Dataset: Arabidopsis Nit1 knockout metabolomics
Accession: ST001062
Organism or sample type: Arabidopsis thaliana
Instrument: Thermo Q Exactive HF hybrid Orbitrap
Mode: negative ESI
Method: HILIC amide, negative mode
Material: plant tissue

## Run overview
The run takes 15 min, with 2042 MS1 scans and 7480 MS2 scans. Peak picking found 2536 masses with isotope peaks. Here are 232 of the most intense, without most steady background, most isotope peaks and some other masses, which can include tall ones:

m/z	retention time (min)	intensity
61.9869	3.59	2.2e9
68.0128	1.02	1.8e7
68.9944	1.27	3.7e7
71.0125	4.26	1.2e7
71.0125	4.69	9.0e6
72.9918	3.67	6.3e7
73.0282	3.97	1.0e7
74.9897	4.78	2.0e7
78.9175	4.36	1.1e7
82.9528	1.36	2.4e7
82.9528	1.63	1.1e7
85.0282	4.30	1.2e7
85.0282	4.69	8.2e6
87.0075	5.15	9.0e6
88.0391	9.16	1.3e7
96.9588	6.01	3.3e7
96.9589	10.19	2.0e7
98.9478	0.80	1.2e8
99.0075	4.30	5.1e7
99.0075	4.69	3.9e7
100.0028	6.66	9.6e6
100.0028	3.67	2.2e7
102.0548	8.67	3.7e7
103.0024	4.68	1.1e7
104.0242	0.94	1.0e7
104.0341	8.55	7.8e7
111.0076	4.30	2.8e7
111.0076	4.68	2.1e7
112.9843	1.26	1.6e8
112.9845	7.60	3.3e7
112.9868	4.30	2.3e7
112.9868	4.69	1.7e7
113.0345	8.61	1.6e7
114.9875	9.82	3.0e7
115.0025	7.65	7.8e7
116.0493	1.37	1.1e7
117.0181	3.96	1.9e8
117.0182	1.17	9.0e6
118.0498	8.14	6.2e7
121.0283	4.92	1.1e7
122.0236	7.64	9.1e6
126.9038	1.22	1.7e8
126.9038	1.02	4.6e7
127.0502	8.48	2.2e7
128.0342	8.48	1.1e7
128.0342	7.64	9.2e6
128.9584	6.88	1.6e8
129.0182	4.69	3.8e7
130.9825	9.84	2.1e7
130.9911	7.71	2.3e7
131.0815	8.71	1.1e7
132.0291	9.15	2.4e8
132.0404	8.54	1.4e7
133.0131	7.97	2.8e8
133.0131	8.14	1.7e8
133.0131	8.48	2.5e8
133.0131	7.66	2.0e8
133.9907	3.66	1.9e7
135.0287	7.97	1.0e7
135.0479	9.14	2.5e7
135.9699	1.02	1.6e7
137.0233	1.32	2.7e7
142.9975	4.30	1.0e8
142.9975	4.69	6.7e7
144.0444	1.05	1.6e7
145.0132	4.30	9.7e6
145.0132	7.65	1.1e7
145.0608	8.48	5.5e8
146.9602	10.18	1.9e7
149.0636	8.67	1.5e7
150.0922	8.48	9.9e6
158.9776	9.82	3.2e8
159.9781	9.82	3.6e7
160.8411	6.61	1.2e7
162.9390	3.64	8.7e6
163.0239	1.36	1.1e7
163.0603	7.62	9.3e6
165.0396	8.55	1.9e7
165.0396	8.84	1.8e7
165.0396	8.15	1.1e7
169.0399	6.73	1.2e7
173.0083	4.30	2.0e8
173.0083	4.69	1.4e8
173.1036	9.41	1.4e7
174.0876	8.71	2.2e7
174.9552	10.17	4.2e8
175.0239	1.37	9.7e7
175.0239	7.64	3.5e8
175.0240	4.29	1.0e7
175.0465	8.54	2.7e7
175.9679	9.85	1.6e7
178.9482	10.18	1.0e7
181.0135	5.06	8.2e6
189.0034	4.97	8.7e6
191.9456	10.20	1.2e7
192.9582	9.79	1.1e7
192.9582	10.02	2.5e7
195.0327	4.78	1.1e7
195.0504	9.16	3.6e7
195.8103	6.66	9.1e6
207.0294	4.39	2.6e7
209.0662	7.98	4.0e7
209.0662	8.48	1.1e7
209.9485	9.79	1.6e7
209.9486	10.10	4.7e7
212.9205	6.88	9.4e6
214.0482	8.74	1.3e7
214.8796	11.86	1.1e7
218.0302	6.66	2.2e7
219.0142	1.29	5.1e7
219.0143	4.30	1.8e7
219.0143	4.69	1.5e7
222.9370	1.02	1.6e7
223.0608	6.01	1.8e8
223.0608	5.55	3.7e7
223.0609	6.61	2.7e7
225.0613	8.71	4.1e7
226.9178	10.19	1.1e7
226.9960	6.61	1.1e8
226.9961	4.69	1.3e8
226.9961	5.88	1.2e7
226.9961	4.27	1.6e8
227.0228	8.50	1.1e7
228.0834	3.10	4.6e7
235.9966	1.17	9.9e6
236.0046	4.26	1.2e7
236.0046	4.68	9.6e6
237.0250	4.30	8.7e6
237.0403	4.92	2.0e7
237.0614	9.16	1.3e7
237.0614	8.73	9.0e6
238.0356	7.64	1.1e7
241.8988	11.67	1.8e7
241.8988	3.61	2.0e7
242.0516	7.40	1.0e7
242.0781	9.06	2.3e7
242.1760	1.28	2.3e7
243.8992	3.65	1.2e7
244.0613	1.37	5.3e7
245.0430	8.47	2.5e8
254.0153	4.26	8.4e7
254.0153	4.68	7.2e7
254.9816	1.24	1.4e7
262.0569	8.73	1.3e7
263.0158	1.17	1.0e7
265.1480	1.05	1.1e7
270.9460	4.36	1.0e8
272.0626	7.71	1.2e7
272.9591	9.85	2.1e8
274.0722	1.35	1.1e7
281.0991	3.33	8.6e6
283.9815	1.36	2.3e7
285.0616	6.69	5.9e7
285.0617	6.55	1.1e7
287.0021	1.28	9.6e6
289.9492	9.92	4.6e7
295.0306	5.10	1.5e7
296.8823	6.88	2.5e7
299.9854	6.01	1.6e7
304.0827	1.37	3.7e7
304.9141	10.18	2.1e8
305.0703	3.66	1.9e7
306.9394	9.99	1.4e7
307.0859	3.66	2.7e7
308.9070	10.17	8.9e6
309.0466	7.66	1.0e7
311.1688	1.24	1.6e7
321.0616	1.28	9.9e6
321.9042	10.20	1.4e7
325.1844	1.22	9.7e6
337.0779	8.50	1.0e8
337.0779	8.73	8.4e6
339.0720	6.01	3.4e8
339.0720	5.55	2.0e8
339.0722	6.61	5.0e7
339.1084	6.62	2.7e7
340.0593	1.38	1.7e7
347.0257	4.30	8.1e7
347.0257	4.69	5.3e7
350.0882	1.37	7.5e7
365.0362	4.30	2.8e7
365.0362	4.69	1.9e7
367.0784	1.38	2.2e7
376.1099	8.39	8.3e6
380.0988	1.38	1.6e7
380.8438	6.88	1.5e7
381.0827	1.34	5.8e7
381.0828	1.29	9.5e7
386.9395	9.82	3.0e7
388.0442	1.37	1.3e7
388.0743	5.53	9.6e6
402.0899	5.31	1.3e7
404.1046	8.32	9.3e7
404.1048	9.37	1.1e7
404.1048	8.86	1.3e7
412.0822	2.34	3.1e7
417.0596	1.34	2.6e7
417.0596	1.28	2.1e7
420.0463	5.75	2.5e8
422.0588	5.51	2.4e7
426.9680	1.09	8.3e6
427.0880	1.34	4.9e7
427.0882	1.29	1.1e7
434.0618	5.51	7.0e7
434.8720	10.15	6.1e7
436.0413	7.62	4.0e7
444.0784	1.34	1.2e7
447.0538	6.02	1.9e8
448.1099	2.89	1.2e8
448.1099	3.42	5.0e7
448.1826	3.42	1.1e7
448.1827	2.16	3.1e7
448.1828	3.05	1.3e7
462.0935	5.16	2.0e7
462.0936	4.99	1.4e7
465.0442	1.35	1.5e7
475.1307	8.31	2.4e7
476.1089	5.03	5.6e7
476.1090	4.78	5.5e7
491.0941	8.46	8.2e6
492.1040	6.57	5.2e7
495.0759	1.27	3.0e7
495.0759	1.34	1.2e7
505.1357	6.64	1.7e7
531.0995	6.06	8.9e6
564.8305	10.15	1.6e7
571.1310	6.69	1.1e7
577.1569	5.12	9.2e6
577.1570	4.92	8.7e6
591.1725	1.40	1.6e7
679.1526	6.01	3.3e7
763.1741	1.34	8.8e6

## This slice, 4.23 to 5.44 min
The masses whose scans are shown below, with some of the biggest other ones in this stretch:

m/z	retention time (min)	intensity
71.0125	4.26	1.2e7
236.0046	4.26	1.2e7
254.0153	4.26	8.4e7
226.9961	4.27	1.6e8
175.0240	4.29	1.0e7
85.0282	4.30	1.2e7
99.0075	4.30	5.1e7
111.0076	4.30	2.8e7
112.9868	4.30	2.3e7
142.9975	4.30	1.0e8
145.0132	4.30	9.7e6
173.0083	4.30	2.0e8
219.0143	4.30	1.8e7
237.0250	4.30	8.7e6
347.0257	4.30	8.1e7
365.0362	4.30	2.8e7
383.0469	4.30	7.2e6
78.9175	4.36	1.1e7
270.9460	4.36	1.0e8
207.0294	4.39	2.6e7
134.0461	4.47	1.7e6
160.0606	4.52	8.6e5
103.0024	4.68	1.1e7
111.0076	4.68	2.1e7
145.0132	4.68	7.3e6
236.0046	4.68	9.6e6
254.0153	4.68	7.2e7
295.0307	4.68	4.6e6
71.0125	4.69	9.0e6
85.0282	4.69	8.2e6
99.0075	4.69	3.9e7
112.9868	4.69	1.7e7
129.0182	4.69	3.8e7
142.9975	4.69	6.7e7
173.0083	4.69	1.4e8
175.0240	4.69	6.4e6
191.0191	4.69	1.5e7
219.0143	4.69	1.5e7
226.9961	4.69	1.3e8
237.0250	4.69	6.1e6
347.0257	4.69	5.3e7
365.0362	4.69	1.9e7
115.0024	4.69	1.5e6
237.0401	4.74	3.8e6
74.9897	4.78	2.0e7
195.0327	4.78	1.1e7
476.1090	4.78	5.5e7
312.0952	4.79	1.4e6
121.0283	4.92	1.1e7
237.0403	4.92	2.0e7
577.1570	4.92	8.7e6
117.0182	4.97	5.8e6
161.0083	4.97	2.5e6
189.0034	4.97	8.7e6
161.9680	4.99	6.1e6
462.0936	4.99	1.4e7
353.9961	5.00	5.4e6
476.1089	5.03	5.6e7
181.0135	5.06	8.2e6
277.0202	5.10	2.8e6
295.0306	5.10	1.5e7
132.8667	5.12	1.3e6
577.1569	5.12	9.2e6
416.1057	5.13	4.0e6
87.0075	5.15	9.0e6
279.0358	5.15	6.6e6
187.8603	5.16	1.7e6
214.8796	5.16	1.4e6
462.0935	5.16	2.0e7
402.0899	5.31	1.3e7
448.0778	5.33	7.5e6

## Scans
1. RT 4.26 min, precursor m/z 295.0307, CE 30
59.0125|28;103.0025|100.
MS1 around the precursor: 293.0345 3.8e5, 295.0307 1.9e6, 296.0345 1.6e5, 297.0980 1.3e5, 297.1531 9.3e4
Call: Tentative composition C9H11O11-. This scan alone may not settle the call.
Candidates for C9H12O11 [M-H]-, with the chance of each: O=C1OC(O)(CO)C(=O)OC(O)(CO)C(=O)OC1CO: 19%; O=COC1OC(OC(C(=O)O)C(=O)O)C(O)C(O)C1O: 6%; none of these: 75%
Peaks: 59.0125 = C2H3O2-; 103.0025 = C3H3O4-

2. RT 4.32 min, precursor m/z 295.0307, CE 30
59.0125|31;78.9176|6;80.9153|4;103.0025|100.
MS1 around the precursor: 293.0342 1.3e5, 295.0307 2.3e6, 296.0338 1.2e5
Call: Tentative composition C9H11O11-. This scan alone may not settle the call.
Candidates for C9H12O11 [M-H]-, with the chance of each: O=C1OC(O)(CO)C(=O)OC(O)(CO)C(=O)OC1CO: 19%; O=COC1OC(OC(C(=O)O)C(=O)O)C(O)C(O)C1O: 6%; none of these: 75%
Peaks: 59.0125 = C2H3O2-; 103.0025 = C3H3O4-

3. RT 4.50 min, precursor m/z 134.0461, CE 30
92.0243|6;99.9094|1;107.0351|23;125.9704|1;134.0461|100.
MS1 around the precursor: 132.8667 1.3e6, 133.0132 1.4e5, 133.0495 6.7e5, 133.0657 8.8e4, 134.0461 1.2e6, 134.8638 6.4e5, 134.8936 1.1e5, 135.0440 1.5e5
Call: C5H4N5-; most likely C5H5N5 as [M-H]-. No structure assigned.
Candidates for C5H5N5 [M-H]-, with the chance of each: Adenine, Nc1nc[nH]c2ncnc1-2: 32%; 1H-Pyrazolo[3,4-d]pyrimidin-4-amine, Nc1ncnc2[nH]ncc12: 7%; none of these: 61%
Peaks: 92.0243 = C4H2N3- (CH2N2 lost); 107.0351 = C4H3N4- (HCN lost); 134.0461 = C5H4N5- (precursor)

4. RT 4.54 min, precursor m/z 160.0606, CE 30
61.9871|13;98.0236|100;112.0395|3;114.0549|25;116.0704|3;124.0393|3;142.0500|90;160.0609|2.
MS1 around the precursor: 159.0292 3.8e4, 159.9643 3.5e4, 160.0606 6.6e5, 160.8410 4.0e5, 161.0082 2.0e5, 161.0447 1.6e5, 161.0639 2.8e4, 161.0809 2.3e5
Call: Tentative composition C6H10NO4-.
Peaks: 98.0236 = C4H4NO2- (C2H6O2 lost); 114.0549 = C5H8NO2- (CH2O2 lost); 142.0500 = C6H8NO3- (H2O lost); 160.0609 = C6H10NO4- (precursor)

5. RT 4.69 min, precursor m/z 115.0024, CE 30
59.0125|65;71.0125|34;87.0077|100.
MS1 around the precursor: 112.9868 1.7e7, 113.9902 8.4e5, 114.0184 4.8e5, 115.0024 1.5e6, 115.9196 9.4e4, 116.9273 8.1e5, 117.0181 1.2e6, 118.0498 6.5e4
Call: Ion formula C4H3O4-; adduct and structure open.
Peaks: 59.0125 = C2H3O2- (C2O2 lost); 71.0125 = C3H3O2- (CO2 lost); 87.0077 = C3H3O3- (CO lost)

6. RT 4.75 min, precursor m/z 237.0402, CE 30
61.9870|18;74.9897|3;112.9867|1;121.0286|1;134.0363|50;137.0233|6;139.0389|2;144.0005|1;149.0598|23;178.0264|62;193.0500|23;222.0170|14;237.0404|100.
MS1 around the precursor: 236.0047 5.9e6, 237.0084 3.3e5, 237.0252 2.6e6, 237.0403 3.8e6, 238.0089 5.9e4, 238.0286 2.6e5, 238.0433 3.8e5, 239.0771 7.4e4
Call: Ion formula C11H9O6-; adduct and structure open. Likely class: Cinnamic acids and derivatives.
Peaks: 137.0233 = C7H5O3-; 149.0598 = C9H9O2- (C2O4 lost); 193.0500 = C10H9O4- (CO2 lost); 237.0404 = C11H9O6- (precursor)

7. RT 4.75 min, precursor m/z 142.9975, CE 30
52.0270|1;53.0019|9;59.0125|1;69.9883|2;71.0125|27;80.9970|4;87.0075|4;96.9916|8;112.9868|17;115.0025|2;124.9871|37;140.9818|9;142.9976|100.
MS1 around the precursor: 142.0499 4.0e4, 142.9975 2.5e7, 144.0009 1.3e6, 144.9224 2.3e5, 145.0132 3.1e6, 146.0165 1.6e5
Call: Ion formula C5H3O5-; adduct and structure open.
Peaks: 53.0019 = C3HO- (C2H2O4 lost); 71.0125 = C3H3O2- (C2O3 lost); 80.9970 = C4HO2- (CH2O3 lost); 87.0075 = C3H3O3- (C2O2 lost); 96.9916 = C4HO3- (CH2O2 lost); 112.9868 = C4HO4- (CH2O lost); 115.0025 = C4H3O4- (CO lost); 142.9976 = C5H3O5- (precursor)

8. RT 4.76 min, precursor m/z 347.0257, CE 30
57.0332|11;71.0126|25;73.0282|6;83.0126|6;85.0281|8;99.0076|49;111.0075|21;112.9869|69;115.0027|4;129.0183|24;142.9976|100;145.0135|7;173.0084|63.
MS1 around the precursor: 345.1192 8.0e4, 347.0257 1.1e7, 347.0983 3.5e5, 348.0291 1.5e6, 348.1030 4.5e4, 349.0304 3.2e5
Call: Ion formula C12H11O12-; adduct and structure open.
Peaks: 57.0332 = C3H5O-; 71.0126 = C3H3O2-; 73.0282 = C3H5O2-; 83.0126 = C4H3O2-; 85.0281 = C4H5O2-; 99.0076 = C4H3O3-; 111.0075 = C5H3O3-; 112.9869 = C4HO4-; 115.0027 = C4H3O4-; 129.0183 = C5H5O4-; 142.9976 = C5H3O5-; 145.0135 = C5H5O5-; 173.0084 = C6H5O6-

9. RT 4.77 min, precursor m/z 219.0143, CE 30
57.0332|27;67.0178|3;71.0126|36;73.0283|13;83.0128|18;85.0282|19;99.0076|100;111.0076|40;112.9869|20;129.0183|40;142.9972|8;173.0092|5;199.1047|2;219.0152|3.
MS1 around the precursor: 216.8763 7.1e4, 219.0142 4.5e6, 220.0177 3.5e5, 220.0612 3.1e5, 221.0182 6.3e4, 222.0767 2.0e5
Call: Ion formula C7H7O8-; adduct and structure open.
Peaks: 57.0332 = C3H5O-; 71.0126 = C3H3O2-; 73.0283 = C3H5O2-; 83.0128 = C4H3O2-; 85.0282 = C4H5O2-; 99.0076 = C4H3O3-; 111.0076 = C5H3O3-; 112.9869 = C4HO4-; 129.0183 = C5H5O4- (C2H2O4 lost); 142.9972 = C5H3O5- (C2H4O3 lost)

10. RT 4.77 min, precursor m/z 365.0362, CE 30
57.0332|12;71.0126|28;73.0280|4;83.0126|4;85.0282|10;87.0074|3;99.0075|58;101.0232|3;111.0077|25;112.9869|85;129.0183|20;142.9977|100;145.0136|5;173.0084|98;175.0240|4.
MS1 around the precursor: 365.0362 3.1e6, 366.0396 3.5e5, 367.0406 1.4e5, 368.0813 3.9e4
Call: Ion formula C12H13O13-; adduct and structure open. Another ion of the same compound would help confirm this.
Peaks: 57.0332 = C3H5O-; 71.0126 = C3H3O2-; 83.0126 = C4H3O2-; 85.0282 = C4H5O2-; 99.0075 = C4H3O3-; 111.0077 = C5H3O3-; 112.9869 = C4HO4-; 129.0183 = C5H5O4-; 142.9977 = C5H3O5-; 145.0136 = C5H5O5-; 173.0084 = C6H5O6-

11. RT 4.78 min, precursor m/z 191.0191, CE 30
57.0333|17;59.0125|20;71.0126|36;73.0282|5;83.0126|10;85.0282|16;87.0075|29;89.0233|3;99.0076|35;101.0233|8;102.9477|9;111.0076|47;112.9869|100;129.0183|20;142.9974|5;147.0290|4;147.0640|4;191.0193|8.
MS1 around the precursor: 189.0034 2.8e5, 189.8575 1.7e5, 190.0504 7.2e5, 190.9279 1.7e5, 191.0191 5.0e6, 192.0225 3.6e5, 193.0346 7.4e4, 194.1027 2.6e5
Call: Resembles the [M-H]- spectrum of Dehydroascorbic acid (O=C1OC(C(O)CO)C(=O)C1=O, m/z 173.0092); the precursor differs by +H2O. (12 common, 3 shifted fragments) That gives C6H7O7-. The link is tentative.
Peaks: 57.0333 = C3H5O-; 59.0125 = C2H3O2-; 71.0126 = C3H3O2-; 73.0282 = C3H5O2-; 83.0126 = C4H3O2-; 85.0282 = C4H5O2-; 87.0075 = C3H3O3-; 89.0233 = C3H5O3-; 99.0076 = C4H3O3- (C2H4O4 lost); 101.0233 = C4H5O3- (C2H2O4 lost); 111.0076 = C5H3O3- (CH4O4 lost); 112.9869 = C4HO4- (C2H6O3 lost); 129.0183 = C5H5O4- (CH2O3 lost); 142.9974 = C5H3O5- (CH4O2 lost); 147.0290 = C5H7O5- (CO2 lost); 191.0193 = C6H7O7- (precursor)

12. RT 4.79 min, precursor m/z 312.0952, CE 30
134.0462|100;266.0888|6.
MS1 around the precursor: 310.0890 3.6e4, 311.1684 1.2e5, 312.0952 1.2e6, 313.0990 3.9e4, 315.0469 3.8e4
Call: Ion formula C11H14N5O6-; adduct and structure open. Likely class: Purine nucleosides.
Peaks: 134.0462 = C5H4N5-; 266.0888 = C10H12N5O4- (CH2O2 lost)

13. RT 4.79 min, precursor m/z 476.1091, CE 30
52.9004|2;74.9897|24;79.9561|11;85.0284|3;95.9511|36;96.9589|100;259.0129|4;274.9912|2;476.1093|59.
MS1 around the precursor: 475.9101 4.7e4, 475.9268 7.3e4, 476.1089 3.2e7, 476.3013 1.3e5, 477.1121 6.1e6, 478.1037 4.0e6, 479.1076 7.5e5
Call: (Methylsulfanyl)octyl glucosinolate, C16H31NO9S3, [M-H]-, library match (level 2). SMILES CSCCCCCCCCC(=NOS(=O)(=O)O)SC1OC(CO)C(O)C(O)C1O Regioisomers cannot be ruled out by MS2. Compound class: Organic oxygen compounds > Organooxygen compounds.
Peaks: 74.9897 = C2H3OS-; 85.0284 = C4H5O2-; 96.9589 = HO4S- hydrogen sulfate; 476.1093 = C16H30NO9S3- (precursor)

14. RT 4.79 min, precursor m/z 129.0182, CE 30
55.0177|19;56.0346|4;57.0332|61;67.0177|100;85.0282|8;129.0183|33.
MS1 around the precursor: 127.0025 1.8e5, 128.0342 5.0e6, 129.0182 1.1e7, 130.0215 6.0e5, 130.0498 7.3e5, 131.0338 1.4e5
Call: Appears at about the same time as scan 8, which has this ion among its fragments, so it may be a piece formed before the scan. From this scan alone: Ion formula C5H5O4-; adduct and structure open.
Peaks: 55.0177 = C3H3O- (C2H2O3 lost); 57.0332 = C3H5O- (C2O3 lost); 67.0177 = C4H3O- (CH2O3 lost); 85.0282 = C4H5O2- (CO2 lost); 129.0183 = C5H5O4- (precursor)

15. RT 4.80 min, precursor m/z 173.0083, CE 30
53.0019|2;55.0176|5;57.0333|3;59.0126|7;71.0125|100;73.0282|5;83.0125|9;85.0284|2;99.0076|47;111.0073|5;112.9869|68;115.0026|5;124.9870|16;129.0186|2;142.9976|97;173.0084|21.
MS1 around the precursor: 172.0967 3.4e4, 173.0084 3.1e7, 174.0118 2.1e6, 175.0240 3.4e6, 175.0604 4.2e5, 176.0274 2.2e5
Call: Elutes with scan 9, and together they fit one molecule, C6H6O6, as [M+HCOO]- there and [M-H]- here. Level 2: Dehydroascorbic acid | C6H6O6 | [M-H]- | O=C1OC(C(O)CO)C(=O)C1=O Isomers are not excluded. (Organoheterocyclic compounds / Lactones).
Peaks: 53.0019 = C3HO-; 55.0176 = C3H3O-; 57.0333 = C3H5O-; 59.0126 = C2H3O2- acetate or sugar cross-ring ion; 71.0125 = C3H3O2-; 73.0282 = C3H5O2- (C3O4 lost); 83.0125 = C4H3O2- (C2H2O4 lost); 85.0284 = C4H5O2- (C2O4 lost); 99.0076 = C4H3O3- (C2H2O3 lost); 111.0073 = C5H3O3- (CH2O3 lost); 112.9869 = C4HO4- from *C1OC(=O)C(=O)C1=O; 115.0026 = C4H3O4- (C2H2O2 lost); 129.0186 = C5H5O4- (CO2 lost); 142.9976 = C5H3O5- (CH2O lost); 173.0084 = C6H5O6- (precursor)

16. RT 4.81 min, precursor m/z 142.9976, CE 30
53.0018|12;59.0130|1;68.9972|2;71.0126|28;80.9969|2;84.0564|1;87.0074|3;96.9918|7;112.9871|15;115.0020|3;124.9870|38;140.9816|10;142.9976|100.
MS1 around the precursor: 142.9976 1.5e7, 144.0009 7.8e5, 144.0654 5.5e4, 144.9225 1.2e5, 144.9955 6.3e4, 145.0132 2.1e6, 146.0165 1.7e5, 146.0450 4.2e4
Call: Appears at about the same time as scan 15, which has this ion among its fragments, so it may be a piece formed before the scan. Without that clue: Ion formula C5H3O5-; adduct and structure open.
Peaks: 53.0018 = C3HO- (C2H2O4 lost); 68.9972 = C3HO2- (C2H2O3 lost); 71.0126 = C3H3O2- (C2O3 lost); 80.9969 = C4HO2- (CH2O3 lost); 87.0074 = C3H3O3- (C2O2 lost); 96.9918 = C4HO3- (CH2O2 lost); 112.9871 = C4HO4- (CH2O lost); 115.0020 = C4H3O4- (CO lost); 142.9976 = C5H3O5- (precursor)

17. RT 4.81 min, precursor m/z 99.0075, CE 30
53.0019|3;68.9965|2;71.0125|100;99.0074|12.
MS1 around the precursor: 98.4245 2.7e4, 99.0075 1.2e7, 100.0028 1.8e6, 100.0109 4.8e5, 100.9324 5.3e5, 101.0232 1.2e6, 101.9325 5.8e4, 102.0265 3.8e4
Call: Appears at about the same time as scan 15, which has this ion among its fragments, so it may be a piece broken off in the ion source. Going by this scan only: C4H3O3-; most likely C4H4O3 as [M-H]-. No structure assigned.
Candidates for C4H4O3 [M-H]-, with the chance of each: 2-(hydroxymethylidene)propanedial, O=CC(C=O)=CO: 11%; O=CC=C(O)C=O (in silico): 6%; none of these: 83%
Peaks: 71.0125 = C3H3O2- (CO lost); 99.0074 = C4H3O3- (precursor)

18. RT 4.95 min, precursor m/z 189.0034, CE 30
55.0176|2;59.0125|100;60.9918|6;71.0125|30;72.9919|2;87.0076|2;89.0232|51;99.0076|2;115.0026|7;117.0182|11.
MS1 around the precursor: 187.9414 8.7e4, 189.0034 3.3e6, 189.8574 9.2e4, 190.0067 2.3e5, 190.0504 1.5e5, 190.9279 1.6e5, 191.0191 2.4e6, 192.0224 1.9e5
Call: Ion formula C6H5O7-; adduct and structure open. Another ion of the same compound would help confirm this.
Peaks: 59.0125 = C2H3O2-; 60.9918 = CHO3-; 71.0125 = C3H3O2-; 89.0232 = C3H5O3- (C3O4 lost); 115.0026 = C4H3O4- (C2H2O3 lost); 117.0182 = C4H5O4- (C2O3 lost)

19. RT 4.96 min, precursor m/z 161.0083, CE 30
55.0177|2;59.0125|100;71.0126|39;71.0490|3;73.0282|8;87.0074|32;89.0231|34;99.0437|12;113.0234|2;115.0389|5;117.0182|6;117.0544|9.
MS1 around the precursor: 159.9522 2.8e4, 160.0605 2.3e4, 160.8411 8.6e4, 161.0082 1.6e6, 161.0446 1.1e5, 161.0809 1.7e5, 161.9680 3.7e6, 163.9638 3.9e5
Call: Tentative composition C5H5O6-.
Peaks: 59.0125 = C2H3O2-; 71.0126 = C3H3O2- (C2H2O4 lost); 73.0282 = C3H5O2- (C2O4 lost); 87.0074 = C3H3O3- (C2H2O3 lost); 89.0231 = C3H5O3- (C2O3 lost); 117.0182 = C4H5O4- (CO2 lost)

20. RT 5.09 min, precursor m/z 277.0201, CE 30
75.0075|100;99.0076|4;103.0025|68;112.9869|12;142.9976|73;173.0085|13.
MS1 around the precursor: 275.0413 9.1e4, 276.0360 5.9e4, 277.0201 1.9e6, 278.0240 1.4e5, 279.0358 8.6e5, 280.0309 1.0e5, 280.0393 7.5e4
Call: C9H9O10-; most likely C9H10O10 as [M-H]-. No structure assigned.
Peaks: 75.0075 = C2H3O3-; 99.0076 = C4H3O3-; 103.0025 = C3H3O4-; 112.9869 = C4HO4-; 142.9976 = C5H3O5-; 173.0085 = C6H5O6-

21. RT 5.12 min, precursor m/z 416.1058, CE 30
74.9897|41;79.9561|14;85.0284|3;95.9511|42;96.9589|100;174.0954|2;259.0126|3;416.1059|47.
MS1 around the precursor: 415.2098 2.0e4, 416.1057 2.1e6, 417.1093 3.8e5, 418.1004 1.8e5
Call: C14H26NO9S2-; most likely C14H27NO9S2 as [M-H]-. No structure assigned. Likely class: Organooxygen compounds.
Peaks: 74.9897 = C2H3OS-; 96.9589 = HO4S-; 416.1059 = C14H26NO9S2- (precursor)

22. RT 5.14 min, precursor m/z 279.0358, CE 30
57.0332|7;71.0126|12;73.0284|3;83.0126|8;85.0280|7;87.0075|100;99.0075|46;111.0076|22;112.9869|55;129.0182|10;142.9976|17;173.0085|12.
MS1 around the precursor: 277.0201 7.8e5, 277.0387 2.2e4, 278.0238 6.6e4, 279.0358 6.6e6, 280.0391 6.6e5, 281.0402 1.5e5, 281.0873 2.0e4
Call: Ion formula C9H11O10-; adduct and structure open. Another ion of the same compound would help confirm this.
Peaks: 57.0332 = C3H5O-; 71.0126 = C3H3O2-; 83.0126 = C4H3O2-; 85.0280 = C4H5O2-; 87.0075 = C3H3O3-; 99.0075 = C4H3O3-; 111.0076 = C5H3O3-; 112.9869 = C4HO4-; 129.0182 = C5H5O4-; 142.9976 = C5H3O5-; 173.0085 = C6H5O6-

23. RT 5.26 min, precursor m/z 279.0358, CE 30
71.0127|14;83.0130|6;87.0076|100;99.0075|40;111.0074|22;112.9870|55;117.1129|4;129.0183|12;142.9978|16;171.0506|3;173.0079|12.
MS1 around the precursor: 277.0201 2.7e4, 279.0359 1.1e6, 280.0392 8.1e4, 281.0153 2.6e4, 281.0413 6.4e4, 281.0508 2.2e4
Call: Tentative composition C9H11O10-. Another ion of the same compound would help confirm this.
Peaks: 71.0127 = C3H3O2-; 83.0130 = C4H3O2-; 87.0076 = C3H3O3-; 99.0075 = C4H3O3-; 111.0074 = C5H3O3-; 112.9870 = C4HO4-; 129.0183 = C5H5O4-; 142.9978 = C5H3O5-; 173.0079 = C6H5O6-

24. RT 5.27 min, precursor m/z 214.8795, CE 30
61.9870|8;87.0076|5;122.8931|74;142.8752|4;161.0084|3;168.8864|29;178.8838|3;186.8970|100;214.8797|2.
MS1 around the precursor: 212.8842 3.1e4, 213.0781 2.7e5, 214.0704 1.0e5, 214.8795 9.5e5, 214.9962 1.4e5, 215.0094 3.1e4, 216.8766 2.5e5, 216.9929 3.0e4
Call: Reads as inorganic or metal-containing ion.

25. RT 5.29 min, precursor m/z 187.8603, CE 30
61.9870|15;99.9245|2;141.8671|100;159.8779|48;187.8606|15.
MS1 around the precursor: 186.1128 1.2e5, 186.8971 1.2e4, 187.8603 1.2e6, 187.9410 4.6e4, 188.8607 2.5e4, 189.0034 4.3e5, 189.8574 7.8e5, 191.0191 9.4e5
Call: Reads as inorganic or metal-containing ion.

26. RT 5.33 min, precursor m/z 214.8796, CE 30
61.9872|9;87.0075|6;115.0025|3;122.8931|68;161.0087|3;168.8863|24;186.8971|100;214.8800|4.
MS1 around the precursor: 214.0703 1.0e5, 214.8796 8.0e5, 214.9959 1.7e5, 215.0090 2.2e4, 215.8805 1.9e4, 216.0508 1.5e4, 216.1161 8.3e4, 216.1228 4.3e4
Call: Reads as inorganic or metal-containing ion.

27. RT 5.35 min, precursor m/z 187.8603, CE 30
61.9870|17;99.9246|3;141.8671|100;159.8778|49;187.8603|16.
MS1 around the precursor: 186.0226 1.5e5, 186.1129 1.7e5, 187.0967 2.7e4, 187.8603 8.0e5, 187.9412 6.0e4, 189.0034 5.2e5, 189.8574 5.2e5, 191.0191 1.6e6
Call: Reads as inorganic or metal-containing ion.

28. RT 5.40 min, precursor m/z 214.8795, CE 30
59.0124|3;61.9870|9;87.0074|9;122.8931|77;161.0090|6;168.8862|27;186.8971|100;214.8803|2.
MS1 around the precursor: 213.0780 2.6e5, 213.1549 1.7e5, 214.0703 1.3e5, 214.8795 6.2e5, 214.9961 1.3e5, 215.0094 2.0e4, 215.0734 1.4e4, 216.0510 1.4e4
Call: Reads as inorganic or metal-containing ion.

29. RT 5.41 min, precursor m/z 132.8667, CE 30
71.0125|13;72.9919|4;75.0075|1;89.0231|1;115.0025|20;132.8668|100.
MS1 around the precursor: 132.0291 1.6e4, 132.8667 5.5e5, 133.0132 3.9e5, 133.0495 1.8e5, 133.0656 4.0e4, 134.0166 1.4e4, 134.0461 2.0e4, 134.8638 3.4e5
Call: Not annotated. The spectrum may be mixed.

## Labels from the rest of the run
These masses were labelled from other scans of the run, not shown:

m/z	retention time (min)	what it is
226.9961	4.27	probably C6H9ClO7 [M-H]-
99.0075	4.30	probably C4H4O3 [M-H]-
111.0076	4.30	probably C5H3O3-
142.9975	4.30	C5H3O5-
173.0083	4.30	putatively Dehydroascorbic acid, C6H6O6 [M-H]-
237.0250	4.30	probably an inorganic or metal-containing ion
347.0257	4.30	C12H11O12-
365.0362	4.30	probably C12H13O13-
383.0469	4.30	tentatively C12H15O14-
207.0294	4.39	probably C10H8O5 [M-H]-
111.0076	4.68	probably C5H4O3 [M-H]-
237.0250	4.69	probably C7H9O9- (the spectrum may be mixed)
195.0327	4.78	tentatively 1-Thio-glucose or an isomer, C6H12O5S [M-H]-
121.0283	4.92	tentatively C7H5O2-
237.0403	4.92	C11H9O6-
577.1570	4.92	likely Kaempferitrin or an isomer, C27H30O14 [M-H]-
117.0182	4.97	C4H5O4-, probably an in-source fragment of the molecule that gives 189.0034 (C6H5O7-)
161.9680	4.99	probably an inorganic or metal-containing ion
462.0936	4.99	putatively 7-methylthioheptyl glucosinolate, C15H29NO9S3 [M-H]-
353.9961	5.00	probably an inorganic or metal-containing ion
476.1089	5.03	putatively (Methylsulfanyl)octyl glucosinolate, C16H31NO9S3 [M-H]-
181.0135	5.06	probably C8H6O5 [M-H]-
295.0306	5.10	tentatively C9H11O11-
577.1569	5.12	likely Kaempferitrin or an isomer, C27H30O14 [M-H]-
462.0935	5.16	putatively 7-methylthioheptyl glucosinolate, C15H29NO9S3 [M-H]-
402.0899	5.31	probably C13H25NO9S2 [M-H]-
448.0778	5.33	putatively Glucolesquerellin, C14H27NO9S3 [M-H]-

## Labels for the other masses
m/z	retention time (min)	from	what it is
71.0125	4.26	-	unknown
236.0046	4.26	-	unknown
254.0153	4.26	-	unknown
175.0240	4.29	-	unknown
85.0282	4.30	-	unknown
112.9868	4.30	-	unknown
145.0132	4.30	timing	probably [M+HCOO]- of the molecule that gives 99.0075 (C4H4O3)
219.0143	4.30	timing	probably [M+HCOO]- of the molecule that gives 173.0083 (putatively Dehydroascorbic acid)
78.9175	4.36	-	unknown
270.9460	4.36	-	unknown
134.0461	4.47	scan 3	probably C5H5N5 [M-H]-
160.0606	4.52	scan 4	tentatively C6H10NO4-
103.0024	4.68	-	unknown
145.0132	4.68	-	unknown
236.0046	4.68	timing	probably [M+NO3]- of the molecule that gives 173.0083 (putatively Dehydroascorbic acid)
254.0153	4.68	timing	probably [M+NO3]- of the molecule that gives 237.0250 (C6H8O7)
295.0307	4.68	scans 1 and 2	tentatively C9H11O11-
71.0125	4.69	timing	probably an in-source fragment of the molecule that gives 173.0083 (putatively Dehydroascorbic acid)
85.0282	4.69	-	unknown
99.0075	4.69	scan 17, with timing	C4H3O3-, probably an in-source fragment of the molecule that gives 173.0083 (putatively Dehydroascorbic acid)
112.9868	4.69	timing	probably an in-source fragment of the molecule that gives 173.0083 (putatively Dehydroascorbic acid)
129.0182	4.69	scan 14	C5H5O4-
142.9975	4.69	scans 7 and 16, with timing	C5H3O5-, probably an in-source fragment of the molecule that gives 173.0083 (putatively Dehydroascorbic acid)
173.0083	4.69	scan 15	putatively Dehydroascorbic acid, C6H6O6 [M-H]-
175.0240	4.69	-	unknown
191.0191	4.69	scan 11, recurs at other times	C6H7O7- (perhaps background, or a peak's tail)
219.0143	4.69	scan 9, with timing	probably [M+HCOO]- of the molecule that gives 173.0083 (putatively Dehydroascorbic acid)
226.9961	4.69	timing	probably [M+Cl]- of the molecule that gives 237.0250 (C6H8O7)
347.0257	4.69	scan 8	C12H11O12-
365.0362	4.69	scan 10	probably C12H13O13-
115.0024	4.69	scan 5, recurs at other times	C4H3O4- (perhaps background, or a peak's tail)
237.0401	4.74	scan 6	C11H9O6-
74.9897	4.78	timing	probably an in-source fragment of the molecule that gives 476.1090 (putatively (Methylsulfanyl)octyl glucosinolate)
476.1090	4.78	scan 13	putatively (Methylsulfanyl)octyl glucosinolate, C16H31NO9S3 [M-H]-
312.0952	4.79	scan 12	C11H14N5O6-
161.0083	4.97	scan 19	tentatively C5H5O6-
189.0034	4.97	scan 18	probably C6H5O7-
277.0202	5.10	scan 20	probably C9H10O10 [M-H]-
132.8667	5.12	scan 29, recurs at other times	unknown (perhaps background, or a peak's tail)
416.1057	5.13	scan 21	probably C14H27NO9S2 [M-H]-
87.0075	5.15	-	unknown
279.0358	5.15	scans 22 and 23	probably C9H11O10-
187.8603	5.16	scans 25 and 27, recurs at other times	probably an inorganic or metal-containing ion (perhaps background, or a peak's tail)
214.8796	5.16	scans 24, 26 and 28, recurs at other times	probably an inorganic or metal-containing ion (perhaps background, or a peak's tail)

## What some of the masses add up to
- At 4.30 min, 2 masses probably come from one molecule, putatively Dehydroascorbic acid (C6H6O6): 173.0083 [M-H]- and 219.0143 [M+HCOO]-.
- At 4.30 min, 2 masses probably come from one molecule, C4H4O3: 99.0075 [M-H]- and 145.0132 [M+HCOO]-.
- At 4.69 min, 7 masses probably come from one molecule, putatively Dehydroascorbic acid (C6H6O6): 173.0083 [M-H]-, 219.0143 [M+HCOO]-, 236.0046 [M+NO3]-, 71.0125 fragment, 99.0075 fragment, 112.9868 fragment and 142.9975 fragment.
- At 4.69 min, 3 masses probably come from one molecule, C6H8O7: 237.0250 [M+HCOO]-, 226.9961 [M+Cl]- and 254.0153 [M+NO3]-.
- At 4.78 min, 2 masses probably come from one molecule, putatively (Methylsulfanyl)octyl glucosinolate (C16H31NO9S3): 476.1090 [M-H]- and 74.9897 fragment.